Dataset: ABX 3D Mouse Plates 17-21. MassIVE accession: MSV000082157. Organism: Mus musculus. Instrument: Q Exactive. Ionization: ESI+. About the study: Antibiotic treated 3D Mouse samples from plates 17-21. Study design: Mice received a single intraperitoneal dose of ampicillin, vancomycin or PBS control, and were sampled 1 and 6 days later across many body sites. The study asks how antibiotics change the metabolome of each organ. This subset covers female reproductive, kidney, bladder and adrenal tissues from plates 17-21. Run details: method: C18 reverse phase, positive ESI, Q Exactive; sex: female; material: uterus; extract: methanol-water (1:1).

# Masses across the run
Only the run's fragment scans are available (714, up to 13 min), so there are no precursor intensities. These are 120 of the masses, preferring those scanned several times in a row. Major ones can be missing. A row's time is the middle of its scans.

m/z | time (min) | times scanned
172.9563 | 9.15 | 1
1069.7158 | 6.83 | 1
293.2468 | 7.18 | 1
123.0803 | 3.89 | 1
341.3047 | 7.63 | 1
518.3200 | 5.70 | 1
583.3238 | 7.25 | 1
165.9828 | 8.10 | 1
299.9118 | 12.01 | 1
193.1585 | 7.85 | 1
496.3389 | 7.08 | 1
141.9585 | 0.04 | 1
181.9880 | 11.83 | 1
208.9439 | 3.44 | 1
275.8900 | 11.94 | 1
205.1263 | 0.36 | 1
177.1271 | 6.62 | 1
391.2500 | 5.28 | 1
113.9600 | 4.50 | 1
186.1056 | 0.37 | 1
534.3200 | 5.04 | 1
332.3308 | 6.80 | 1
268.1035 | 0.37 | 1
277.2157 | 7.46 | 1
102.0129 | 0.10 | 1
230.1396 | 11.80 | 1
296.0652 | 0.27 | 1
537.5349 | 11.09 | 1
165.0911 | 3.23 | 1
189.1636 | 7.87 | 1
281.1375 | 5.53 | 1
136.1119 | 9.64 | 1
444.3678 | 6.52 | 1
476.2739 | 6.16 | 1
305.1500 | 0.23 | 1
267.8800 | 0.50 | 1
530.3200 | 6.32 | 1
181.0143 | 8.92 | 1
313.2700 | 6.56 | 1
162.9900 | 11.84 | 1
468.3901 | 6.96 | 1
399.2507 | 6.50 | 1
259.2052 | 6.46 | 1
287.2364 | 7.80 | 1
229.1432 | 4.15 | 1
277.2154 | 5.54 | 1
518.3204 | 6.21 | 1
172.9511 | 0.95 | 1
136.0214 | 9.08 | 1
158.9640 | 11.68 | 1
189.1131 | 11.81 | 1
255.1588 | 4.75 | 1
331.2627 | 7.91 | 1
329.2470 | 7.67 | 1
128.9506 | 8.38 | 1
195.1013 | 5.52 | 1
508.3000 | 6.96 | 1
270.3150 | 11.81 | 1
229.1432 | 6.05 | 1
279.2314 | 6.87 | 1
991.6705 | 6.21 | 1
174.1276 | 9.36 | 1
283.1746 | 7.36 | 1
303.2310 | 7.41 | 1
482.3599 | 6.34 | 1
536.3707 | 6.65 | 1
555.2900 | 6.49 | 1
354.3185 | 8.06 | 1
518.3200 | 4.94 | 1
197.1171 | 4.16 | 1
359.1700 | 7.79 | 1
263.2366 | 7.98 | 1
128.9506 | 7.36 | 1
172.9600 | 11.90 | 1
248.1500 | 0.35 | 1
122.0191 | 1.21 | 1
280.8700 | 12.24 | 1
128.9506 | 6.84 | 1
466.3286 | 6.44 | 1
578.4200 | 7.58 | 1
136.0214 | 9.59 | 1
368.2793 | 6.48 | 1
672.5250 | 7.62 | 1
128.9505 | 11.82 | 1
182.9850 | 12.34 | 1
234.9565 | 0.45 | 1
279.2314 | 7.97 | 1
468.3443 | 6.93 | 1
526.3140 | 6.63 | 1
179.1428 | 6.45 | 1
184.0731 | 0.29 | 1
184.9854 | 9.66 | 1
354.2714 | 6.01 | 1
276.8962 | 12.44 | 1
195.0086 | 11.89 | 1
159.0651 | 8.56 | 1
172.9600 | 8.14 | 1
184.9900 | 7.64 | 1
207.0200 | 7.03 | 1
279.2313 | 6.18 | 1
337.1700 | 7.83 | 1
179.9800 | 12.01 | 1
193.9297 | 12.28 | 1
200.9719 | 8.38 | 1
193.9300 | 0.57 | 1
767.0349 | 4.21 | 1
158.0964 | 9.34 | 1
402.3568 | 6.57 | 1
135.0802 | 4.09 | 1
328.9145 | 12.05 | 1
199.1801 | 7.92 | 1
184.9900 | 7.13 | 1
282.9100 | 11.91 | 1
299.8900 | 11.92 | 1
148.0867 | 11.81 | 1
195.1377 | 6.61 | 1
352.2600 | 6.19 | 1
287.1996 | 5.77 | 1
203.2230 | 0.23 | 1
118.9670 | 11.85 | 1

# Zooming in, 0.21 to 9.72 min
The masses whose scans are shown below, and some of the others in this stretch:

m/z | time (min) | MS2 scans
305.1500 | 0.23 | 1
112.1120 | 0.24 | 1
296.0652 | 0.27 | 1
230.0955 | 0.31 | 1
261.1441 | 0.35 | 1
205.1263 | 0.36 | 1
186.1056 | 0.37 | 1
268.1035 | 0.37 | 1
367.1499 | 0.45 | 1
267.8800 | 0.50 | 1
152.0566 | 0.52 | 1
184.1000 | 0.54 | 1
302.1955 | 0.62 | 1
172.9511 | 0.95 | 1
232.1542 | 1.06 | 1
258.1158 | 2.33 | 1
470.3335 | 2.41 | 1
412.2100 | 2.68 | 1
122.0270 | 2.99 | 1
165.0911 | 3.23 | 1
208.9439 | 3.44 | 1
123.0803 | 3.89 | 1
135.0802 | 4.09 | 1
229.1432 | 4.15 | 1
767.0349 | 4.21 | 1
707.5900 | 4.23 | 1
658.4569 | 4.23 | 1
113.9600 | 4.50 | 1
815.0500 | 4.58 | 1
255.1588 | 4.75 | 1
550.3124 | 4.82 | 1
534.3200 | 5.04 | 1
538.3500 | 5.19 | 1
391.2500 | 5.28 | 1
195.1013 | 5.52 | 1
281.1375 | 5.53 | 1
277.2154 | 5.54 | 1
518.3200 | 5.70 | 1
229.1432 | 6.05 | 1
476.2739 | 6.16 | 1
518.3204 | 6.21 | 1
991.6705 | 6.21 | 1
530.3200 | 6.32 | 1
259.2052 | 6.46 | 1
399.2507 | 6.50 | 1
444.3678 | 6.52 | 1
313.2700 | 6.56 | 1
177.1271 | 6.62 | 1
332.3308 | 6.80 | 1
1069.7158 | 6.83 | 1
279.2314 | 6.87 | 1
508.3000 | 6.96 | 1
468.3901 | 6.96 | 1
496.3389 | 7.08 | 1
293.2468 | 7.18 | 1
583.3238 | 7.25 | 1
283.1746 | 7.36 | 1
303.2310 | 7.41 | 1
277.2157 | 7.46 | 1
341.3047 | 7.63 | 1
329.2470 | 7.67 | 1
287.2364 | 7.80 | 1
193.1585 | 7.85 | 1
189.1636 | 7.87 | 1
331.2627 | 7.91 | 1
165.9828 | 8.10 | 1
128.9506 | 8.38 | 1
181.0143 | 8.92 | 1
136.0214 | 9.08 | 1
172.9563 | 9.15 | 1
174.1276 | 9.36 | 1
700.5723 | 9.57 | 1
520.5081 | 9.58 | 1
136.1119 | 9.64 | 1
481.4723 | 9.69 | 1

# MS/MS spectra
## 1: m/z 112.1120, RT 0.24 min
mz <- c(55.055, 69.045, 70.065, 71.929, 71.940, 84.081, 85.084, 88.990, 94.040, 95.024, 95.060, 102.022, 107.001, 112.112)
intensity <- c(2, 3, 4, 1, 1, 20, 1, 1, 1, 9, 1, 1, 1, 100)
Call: Ion formula C7H14N+; adduct and structure open.
Peak assignments: 55.055: C4H7+; 70.065: C4H8N+; 84.081: C5H10N+; 112.112: C7H14N+ (precursor)

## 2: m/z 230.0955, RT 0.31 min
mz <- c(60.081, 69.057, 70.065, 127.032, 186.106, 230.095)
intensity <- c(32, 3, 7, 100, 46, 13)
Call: Level 2: Ergothioneine | C9H16N3O2S | [M]+ | C[N+](C)(C)C(Cc1c[nH]c(=S)[nH]1)C(=O)O. Compound class: Organic acids and derivatives > Carboxylic acids and derivatives.
Peak assignments: 60.081: C3H10N+ protonated trimethylamine; 127.032: C5H7N2S+; 186.106: C8H16N3S+; 230.095: C9H16N3O2S+ (precursor)

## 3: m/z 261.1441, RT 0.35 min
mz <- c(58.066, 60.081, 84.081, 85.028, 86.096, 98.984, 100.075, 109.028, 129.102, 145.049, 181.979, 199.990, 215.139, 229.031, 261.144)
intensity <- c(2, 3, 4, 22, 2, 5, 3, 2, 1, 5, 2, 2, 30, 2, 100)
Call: Ion formula C11H21N2O5+; adduct and structure open.
Peak assignments: 58.066: C3H8N+; 60.081: C3H10N+; 84.081: C5H10N+; 85.028: C4H5O2+; 86.096: C5H12N+; 100.075: C5H10NO+; 109.028: C6H5O2+; 129.102: C6H13N2O+; 145.049: C6H9O4+; 215.139: C10H19N2O3+; 261.144: C11H21N2O5+ (precursor)

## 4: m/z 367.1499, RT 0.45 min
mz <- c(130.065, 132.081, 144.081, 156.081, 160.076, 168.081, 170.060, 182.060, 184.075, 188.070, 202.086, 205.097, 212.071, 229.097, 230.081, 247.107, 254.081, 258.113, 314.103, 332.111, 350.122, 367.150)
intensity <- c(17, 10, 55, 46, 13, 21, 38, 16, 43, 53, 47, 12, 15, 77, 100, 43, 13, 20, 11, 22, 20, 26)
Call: Ion C17H23N2O7+; neutral C17H22N2O7, RDBE 8; structure open.
Peak assignments: 130.065: C9H8N+; 132.081: C9H10N+; 144.081: C10H10N+; 156.081: C11H10N+; 160.076: C10H10NO+; 168.081: C12H10N+; 170.060: C11H8NO+; 182.060: C12H8NO+; 184.075: C12H10NO+; 188.070: C11H10NO2+; 202.086: C12H12NO2+; 205.097: C11H13N2O2+; 229.097: C13H13N2O2+; 230.081: C13H12NO3+; 247.107: C13H15N2O3+; 254.081: C15H12NO3+; 258.113: C15H16NO3+; 314.103: C17H16NO5+; 350.122: C17H20NO7+; 367.150: C17H23N2O7+ (precursor)

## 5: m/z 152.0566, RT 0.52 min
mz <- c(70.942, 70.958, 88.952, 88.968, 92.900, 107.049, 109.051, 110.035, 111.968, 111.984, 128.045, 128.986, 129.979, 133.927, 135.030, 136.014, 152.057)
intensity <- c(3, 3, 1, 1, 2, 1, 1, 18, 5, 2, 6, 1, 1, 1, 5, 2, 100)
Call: Ion formula C5H6N5O+; adduct and structure open. Likely class: Imidazopyrimidines.
Peak assignments: 110.035: C4H4N3O+; 135.030: C5H3N4O+; 152.057: C5H6N5O+ (precursor)

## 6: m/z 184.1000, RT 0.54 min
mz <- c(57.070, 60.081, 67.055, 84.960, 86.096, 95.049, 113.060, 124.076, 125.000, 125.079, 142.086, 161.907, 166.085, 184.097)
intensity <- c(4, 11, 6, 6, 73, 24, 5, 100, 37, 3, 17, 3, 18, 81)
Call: By mass alone: 60.081 C3H10N+. No formula scored well. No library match.

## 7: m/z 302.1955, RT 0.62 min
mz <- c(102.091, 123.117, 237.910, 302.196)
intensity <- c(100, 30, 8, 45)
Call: Ion formula C15H28NO5+; adduct and structure open.
Chance of each structure for C15H27NO5 [M+H]+: CC1(C)CC(OC(=O)CCC(=O)O)CC(C)(C)N1CCO (22%); CCON1C(C)(C)CC(OC(=O)CCC(=O)O)CC1(C)C (6%); something else (72%)
Peak assignments: 102.091: C5H12NO+; 123.117: C9H15+; 302.196: C15H28NO5+ (precursor)

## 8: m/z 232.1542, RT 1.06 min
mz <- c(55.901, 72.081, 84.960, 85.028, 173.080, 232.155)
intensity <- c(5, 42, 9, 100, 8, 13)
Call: Tentative composition C11H22NO4+.
Peak assignments: 72.081: C4H10N+; 85.028: C4H5O2+; 173.080: C8H13O4+; 232.155: C11H22NO4+ (precursor)

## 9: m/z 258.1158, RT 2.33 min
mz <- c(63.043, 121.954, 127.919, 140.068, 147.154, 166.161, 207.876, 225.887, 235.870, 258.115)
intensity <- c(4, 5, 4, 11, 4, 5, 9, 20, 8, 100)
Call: Tentative composition C12H20NO3S+. Another ion of the same compound would help confirm this.

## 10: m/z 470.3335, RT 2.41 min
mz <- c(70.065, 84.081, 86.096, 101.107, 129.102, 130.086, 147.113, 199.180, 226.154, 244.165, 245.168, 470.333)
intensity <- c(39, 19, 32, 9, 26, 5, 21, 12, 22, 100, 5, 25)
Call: Ion formula C23H44N5O5+; adduct and structure open. Likely class: Polypeptides.
Peak assignments: 70.065: C4H8N+; 84.081: C5H10N+; 86.096: C5H12N+; 101.107: C5H13N2+; 129.102: C6H13N2O+; 130.086: C6H12NO2+; 147.113: C6H15N2O2+; 199.180: C11H23N2O+; 226.154: C11H20N3O2+; 244.165: C11H22N3O3+; 470.333: C23H44N5O5+ (precursor)

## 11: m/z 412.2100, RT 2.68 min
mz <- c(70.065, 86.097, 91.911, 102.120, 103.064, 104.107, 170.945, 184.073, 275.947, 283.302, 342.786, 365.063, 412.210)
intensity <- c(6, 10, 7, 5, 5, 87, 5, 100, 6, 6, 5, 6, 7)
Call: Ion C17H35NO8P+, likely [M+H]+ of C17H34NO8P; structure open.
Peak assignments: 70.065: C4H8N+; 86.097: C5H12N+; 104.107: C5H14NO+; 184.073: C5H15NO4P+; 412.210: C17H35NO8P+ (precursor)

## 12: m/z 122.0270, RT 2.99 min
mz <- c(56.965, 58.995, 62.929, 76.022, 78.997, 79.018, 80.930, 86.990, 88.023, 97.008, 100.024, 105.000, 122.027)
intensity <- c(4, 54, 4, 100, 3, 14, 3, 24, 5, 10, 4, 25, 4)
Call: Cysteine, C3H7NO2S, [M+H]+, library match (level 2). SMILES NC(CS)C(=O)O. Compound class: Organic acids and derivatives > Carboxylic acids and derivatives.
Peak assignments: 58.995: C2H3S+; 76.022: C2H6NS+; 86.990: C3H3OS+; 105.000: C3H5O2S+; 122.027: C3H8NO2S+ (precursor)

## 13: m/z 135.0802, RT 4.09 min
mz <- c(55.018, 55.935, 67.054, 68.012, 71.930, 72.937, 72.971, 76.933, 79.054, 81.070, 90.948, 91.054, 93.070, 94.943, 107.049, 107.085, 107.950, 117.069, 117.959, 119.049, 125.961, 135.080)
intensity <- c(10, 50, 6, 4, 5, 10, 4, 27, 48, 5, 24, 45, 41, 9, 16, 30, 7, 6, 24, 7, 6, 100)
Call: Ion formula C9H11O+; adduct and structure open.
Peak assignments: 55.018: C3H3O+; 67.054: C5H7+; 79.054: C6H7+; 81.070: C6H9+; 91.054: C7H7+; 93.070: C7H9+; 107.049: C7H7O+; 107.085: C8H11+; 117.069: C9H9+; 119.049: C8H7O+; 135.080: C9H11O+ (precursor)

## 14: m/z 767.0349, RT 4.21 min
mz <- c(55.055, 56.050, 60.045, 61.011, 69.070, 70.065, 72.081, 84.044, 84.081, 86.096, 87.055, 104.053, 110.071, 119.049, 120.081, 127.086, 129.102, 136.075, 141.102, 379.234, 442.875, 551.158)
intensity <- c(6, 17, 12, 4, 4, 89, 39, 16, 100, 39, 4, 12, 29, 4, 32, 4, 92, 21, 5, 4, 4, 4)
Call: By mass alone: 136.075 C8H10NO+, 129.102 C6H13N2O+, 120.081 C8H10N+, 110.071 C5H8N3+, 86.096 C5H12N+, 84.081 C5H10N+, 84.044 C4H6NO+, 72.081 C4H10N+, 70.065 C4H8N+, 60.045 C2H6NO+, 56.050 C3H6N+, 55.055 C4H7+. Often a marker: 136.075 (tyrosine immonium), 120.081 (phenylalanine immonium), 110.071 (histidine immonium); isomers are possible. No formula scored well. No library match.

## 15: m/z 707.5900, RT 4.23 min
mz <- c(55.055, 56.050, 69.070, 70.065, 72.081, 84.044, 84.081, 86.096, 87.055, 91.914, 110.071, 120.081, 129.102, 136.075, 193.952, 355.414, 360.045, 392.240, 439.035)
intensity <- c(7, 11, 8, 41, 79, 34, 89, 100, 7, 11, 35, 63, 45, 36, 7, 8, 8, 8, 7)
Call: By mass alone: 136.075 C8H10NO+, 129.102 C6H13N2O+, 120.081 C8H10N+, 110.071 C5H8N3+, 87.055 C3H7N2O+, 86.096 C5H12N+, 84.081 C5H10N+, 84.044 C4H6NO+, 72.081 C4H10N+, 70.065 C4H8N+, 69.070 C5H9+, 56.050 C3H6N+, 55.055 C4H7+. Often a marker: 136.075 (tyrosine immonium), 120.081 (phenylalanine immonium), 110.071 (histidine immonium); isomers are possible. No formula scored well. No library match.

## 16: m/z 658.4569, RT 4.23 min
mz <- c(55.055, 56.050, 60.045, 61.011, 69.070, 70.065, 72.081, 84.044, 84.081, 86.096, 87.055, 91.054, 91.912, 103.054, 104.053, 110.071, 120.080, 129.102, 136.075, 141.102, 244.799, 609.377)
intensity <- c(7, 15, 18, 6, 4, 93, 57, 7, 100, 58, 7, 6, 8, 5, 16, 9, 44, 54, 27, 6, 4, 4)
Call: By mass alone: 141.102 C7H13N2O+, 136.075 C8H10NO+, 129.102 C6H13N2O+, 120.080 C8H10N+, 110.071 C5H8N3+, 103.054 C8H7+, 91.054 C7H7+, 87.055 C3H7N2O+, 86.096 C5H12N+, 84.081 C5H10N+, 84.044 C4H6NO+, 72.081 C4H10N+, 70.065 C4H8N+, 60.045 C2H6NO+, 56.050 C3H6N+, 55.055 C4H7+. Often a marker: 136.075 (tyrosine immonium), 120.080 (phenylalanine immonium), 86.096 (leucine or isoleucine immonium); isomers are possible. No formula scored well. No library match.

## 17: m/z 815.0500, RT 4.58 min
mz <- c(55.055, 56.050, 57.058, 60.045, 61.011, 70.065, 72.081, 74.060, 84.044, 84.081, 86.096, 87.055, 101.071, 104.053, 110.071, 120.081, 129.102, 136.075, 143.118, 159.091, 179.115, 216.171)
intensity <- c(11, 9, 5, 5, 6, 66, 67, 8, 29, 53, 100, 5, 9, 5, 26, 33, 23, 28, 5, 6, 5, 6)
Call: By mass alone: 159.091 C10H11N2+, 143.118 C7H15N2O+, 136.075 C8H10NO+, 129.102 C6H13N2O+, 120.081 C8H10N+, 110.071 C5H8N3+, 101.071 C4H9N2O+, 87.055 C3H7N2O+, 86.096 C5H12N+, 84.081 C5H10N+, 84.044 C4H6NO+, 74.060 C3H8NO+, 72.081 C4H10N+, 70.065 C4H8N+, 60.045 C2H6NO+, 56.050 C3H6N+, 55.055 C4H7+. Often a marker: 136.075 (tyrosine immonium), 120.081 (phenylalanine immonium), 110.071 (histidine immonium); isomers are possible. No formula scored well. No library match.

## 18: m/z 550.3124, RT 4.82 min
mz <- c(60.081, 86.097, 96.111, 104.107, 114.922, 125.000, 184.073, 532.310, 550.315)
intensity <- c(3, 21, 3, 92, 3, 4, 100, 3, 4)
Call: Ion formula C26H49NO9P+; adduct and structure open. Likely class: Glycerophospholipids.
Peak assignments: 86.097: C5H12N+; 104.107: C5H14NO+; 184.073: C5H15NO4P+; 550.315: C26H49NO9P+ (precursor)

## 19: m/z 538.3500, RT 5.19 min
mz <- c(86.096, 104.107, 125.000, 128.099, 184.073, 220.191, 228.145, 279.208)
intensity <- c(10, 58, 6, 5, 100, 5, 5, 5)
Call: [M+H]+ of LPC 18:1;O, C26H52NO8P.
Peak assignments: 86.096: C5H12N+; 104.107: C5H14NO+; 125.000: C2H6O4P+; 184.073: C5H15NO4P+; 220.191: C11H26NO3+; 279.208: C14H32O3P+

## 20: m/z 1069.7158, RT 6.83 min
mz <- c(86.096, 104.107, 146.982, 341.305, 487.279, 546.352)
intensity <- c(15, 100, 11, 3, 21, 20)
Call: Ion formula C52H108N2NaO14P2+; adduct and structure open. Likely class: Glycerophospholipids.
Peak assignments: 86.096: C5H12N+; 104.107: C5H14NO+; 146.982: C2H5NaO4P+

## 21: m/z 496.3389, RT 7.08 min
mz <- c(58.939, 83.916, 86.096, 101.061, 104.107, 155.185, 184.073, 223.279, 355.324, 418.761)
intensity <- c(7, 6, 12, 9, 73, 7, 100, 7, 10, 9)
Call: Ion formula C24H51NO7P+; adduct and structure open. Likely class: Glycerophospholipids.
Peak assignments: 86.096: C5H12N+; 104.107: C5H14NO+; 184.073: C5H15NO4P+

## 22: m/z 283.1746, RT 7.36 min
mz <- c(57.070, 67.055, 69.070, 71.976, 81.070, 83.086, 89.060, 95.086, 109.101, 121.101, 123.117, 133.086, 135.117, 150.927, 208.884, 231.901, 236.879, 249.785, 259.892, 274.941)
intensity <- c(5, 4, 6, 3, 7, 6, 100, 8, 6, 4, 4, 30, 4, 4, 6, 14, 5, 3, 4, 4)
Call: Ion formula C12H27O7+; adduct and structure open. Likely class: Organooxygen compounds. Possibly formed in the source.
Peak assignments: 57.070: C4H9+; 69.070: C5H9+; 81.070: C6H9+; 83.086: C6H11+; 89.060: C4H9O2+; 95.086: C7H11+; 109.101: C8H13+; 123.117: C9H15+; 133.086: C6H13O3+; 135.117: C10H15+

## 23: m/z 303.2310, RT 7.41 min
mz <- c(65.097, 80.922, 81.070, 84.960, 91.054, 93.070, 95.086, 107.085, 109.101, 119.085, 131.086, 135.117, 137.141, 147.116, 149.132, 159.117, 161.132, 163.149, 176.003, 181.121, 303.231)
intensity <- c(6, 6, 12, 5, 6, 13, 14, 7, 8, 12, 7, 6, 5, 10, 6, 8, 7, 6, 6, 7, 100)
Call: Ion formula C20H31O2+; adduct and structure open. Likely class: Fatty Acyls.
Peak assignments: 81.070: C6H9+; 91.054: C7H7+; 93.070: C7H9+; 95.086: C7H11+; 107.085: C8H11+; 109.101: C8H13+; 119.085: C9H11+; 131.086: C10H11+; 135.117: C10H15+; 147.116: C11H15+; 149.132: C11H17+; 159.117: C12H15+; 161.132: C12H17+; 163.149: C12H19+; 181.121: C11H17O2+; 303.231: C20H31O2+ (precursor)

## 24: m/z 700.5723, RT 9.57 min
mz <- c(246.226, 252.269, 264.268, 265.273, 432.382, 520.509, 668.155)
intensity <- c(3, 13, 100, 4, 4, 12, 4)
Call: HexCer 18:1;O2/16:0, C40H77NO8, [M+H]+; hexosylceramide by its class-specific fragments.
Peak assignments: 252.269: C17H34N+; 264.268: C18H34N+; 520.509: C34H66NO2+

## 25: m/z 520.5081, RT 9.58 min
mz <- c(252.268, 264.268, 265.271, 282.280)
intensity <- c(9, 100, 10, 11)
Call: Fragments are those of a ceramide. Mass fits Cer 18:1;O2/16:0, C34H67NO3, as [M+H-H2O]+. Double-bond positions are not determined.
Peak assignments: 252.268: C17H34N+; 264.268: C18H34N+; 282.280: C18H36NO+

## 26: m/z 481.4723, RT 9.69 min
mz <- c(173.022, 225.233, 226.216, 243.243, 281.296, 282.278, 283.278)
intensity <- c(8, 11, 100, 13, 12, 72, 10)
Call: Ion C30H61N2O2+, likely [M+H]+ of C30H60N2O2; structure open.
Chance of each structure for C30H60N2O2 [M+H]+: CCCCCCCCCCCCCCCC(=O)NCCNC(=O)CCCCCCCCCCC (in silico) (18%); something else (82%)
Peak assignments: 225.233: C14H29N2+; 226.216: C14H28NO+; 243.243: C14H31N2O+; 281.296: C18H37N2+; 282.278: C18H36NO+

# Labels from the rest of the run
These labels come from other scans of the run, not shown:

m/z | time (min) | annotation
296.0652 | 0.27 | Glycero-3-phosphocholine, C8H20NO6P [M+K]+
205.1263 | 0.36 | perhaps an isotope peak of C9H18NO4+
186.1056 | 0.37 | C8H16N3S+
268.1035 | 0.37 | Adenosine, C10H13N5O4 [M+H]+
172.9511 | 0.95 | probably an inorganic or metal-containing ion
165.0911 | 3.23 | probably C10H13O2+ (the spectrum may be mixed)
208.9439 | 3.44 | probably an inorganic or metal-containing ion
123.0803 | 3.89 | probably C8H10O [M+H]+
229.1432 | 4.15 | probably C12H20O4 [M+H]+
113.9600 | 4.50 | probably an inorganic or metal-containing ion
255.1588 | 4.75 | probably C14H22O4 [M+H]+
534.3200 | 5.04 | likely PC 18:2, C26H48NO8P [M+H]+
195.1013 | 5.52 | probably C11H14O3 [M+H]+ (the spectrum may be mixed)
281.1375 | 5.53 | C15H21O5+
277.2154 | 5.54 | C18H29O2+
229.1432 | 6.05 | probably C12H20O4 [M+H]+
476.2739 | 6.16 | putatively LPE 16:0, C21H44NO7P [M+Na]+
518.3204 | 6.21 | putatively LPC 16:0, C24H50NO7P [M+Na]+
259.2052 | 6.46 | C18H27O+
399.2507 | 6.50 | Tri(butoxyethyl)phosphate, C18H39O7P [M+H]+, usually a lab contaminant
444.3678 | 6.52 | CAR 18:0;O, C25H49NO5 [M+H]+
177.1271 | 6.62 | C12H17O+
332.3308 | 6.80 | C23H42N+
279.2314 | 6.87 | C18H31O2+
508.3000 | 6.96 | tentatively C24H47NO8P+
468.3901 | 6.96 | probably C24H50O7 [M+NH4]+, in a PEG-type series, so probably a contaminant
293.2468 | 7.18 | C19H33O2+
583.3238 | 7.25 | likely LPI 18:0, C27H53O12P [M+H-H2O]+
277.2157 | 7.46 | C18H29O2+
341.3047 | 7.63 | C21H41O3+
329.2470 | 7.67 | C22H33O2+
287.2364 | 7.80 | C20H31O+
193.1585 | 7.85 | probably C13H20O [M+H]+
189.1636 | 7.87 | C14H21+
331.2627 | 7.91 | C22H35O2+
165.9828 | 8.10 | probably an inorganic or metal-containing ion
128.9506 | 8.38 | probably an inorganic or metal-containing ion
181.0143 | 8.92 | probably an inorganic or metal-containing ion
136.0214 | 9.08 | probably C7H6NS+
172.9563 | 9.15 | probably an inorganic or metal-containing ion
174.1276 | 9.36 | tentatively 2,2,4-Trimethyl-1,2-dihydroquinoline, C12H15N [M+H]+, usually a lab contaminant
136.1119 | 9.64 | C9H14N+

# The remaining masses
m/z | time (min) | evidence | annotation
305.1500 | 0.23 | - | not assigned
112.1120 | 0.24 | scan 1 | C7H14N+
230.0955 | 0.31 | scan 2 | putatively Ergothioneine, C9H16N3O2S [M]+
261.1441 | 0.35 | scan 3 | C11H21N2O5+
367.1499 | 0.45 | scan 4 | C17H23N2O7+
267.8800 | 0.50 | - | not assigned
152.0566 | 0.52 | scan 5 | C5H6N5O+
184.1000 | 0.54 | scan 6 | not assigned
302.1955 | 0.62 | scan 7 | C15H28NO5+
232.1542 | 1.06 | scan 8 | tentatively C11H22NO4+
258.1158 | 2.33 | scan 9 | tentatively C12H20NO3S+
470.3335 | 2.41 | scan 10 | C23H44N5O5+
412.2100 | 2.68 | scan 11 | probably C17H34NO8P [M+H]+
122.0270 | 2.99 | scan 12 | putatively Cysteine, C3H7NO2S [M+H]+
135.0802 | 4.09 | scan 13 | C9H11O+
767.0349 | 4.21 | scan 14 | not assigned
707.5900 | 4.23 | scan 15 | not assigned
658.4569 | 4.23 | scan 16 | not assigned
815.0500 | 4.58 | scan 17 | not assigned
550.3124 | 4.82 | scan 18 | C26H49NO9P+
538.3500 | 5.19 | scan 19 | LPC 18:1;O, C26H52NO8P [M+H]+
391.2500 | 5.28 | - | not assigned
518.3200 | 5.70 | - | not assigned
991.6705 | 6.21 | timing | probably [2M+H]+ of the molecule that gives 518.3204 (putatively LPC 16:0)
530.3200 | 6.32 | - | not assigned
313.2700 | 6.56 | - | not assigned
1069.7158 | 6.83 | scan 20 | C52H108N2NaO14P2+
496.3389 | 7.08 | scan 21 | C24H51NO7P+
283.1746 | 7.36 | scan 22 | C12H27O7+
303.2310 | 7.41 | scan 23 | C20H31O2+
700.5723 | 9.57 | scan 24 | HexCer 18:1;O2/16:0, C40H77NO8 [M+H]+
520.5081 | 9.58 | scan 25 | Cer 18:1;O2/16:0, C34H67NO3 [M+H-H2O]+
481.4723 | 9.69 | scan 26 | probably C30H60N2O2 [M+H]+

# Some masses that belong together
- At 6.21 min, 2 masses probably come from one molecule, putatively LPC 16:0 (C24H50NO7P): 518.3204 [M+Na]+ and 991.6705 [2M+H]+.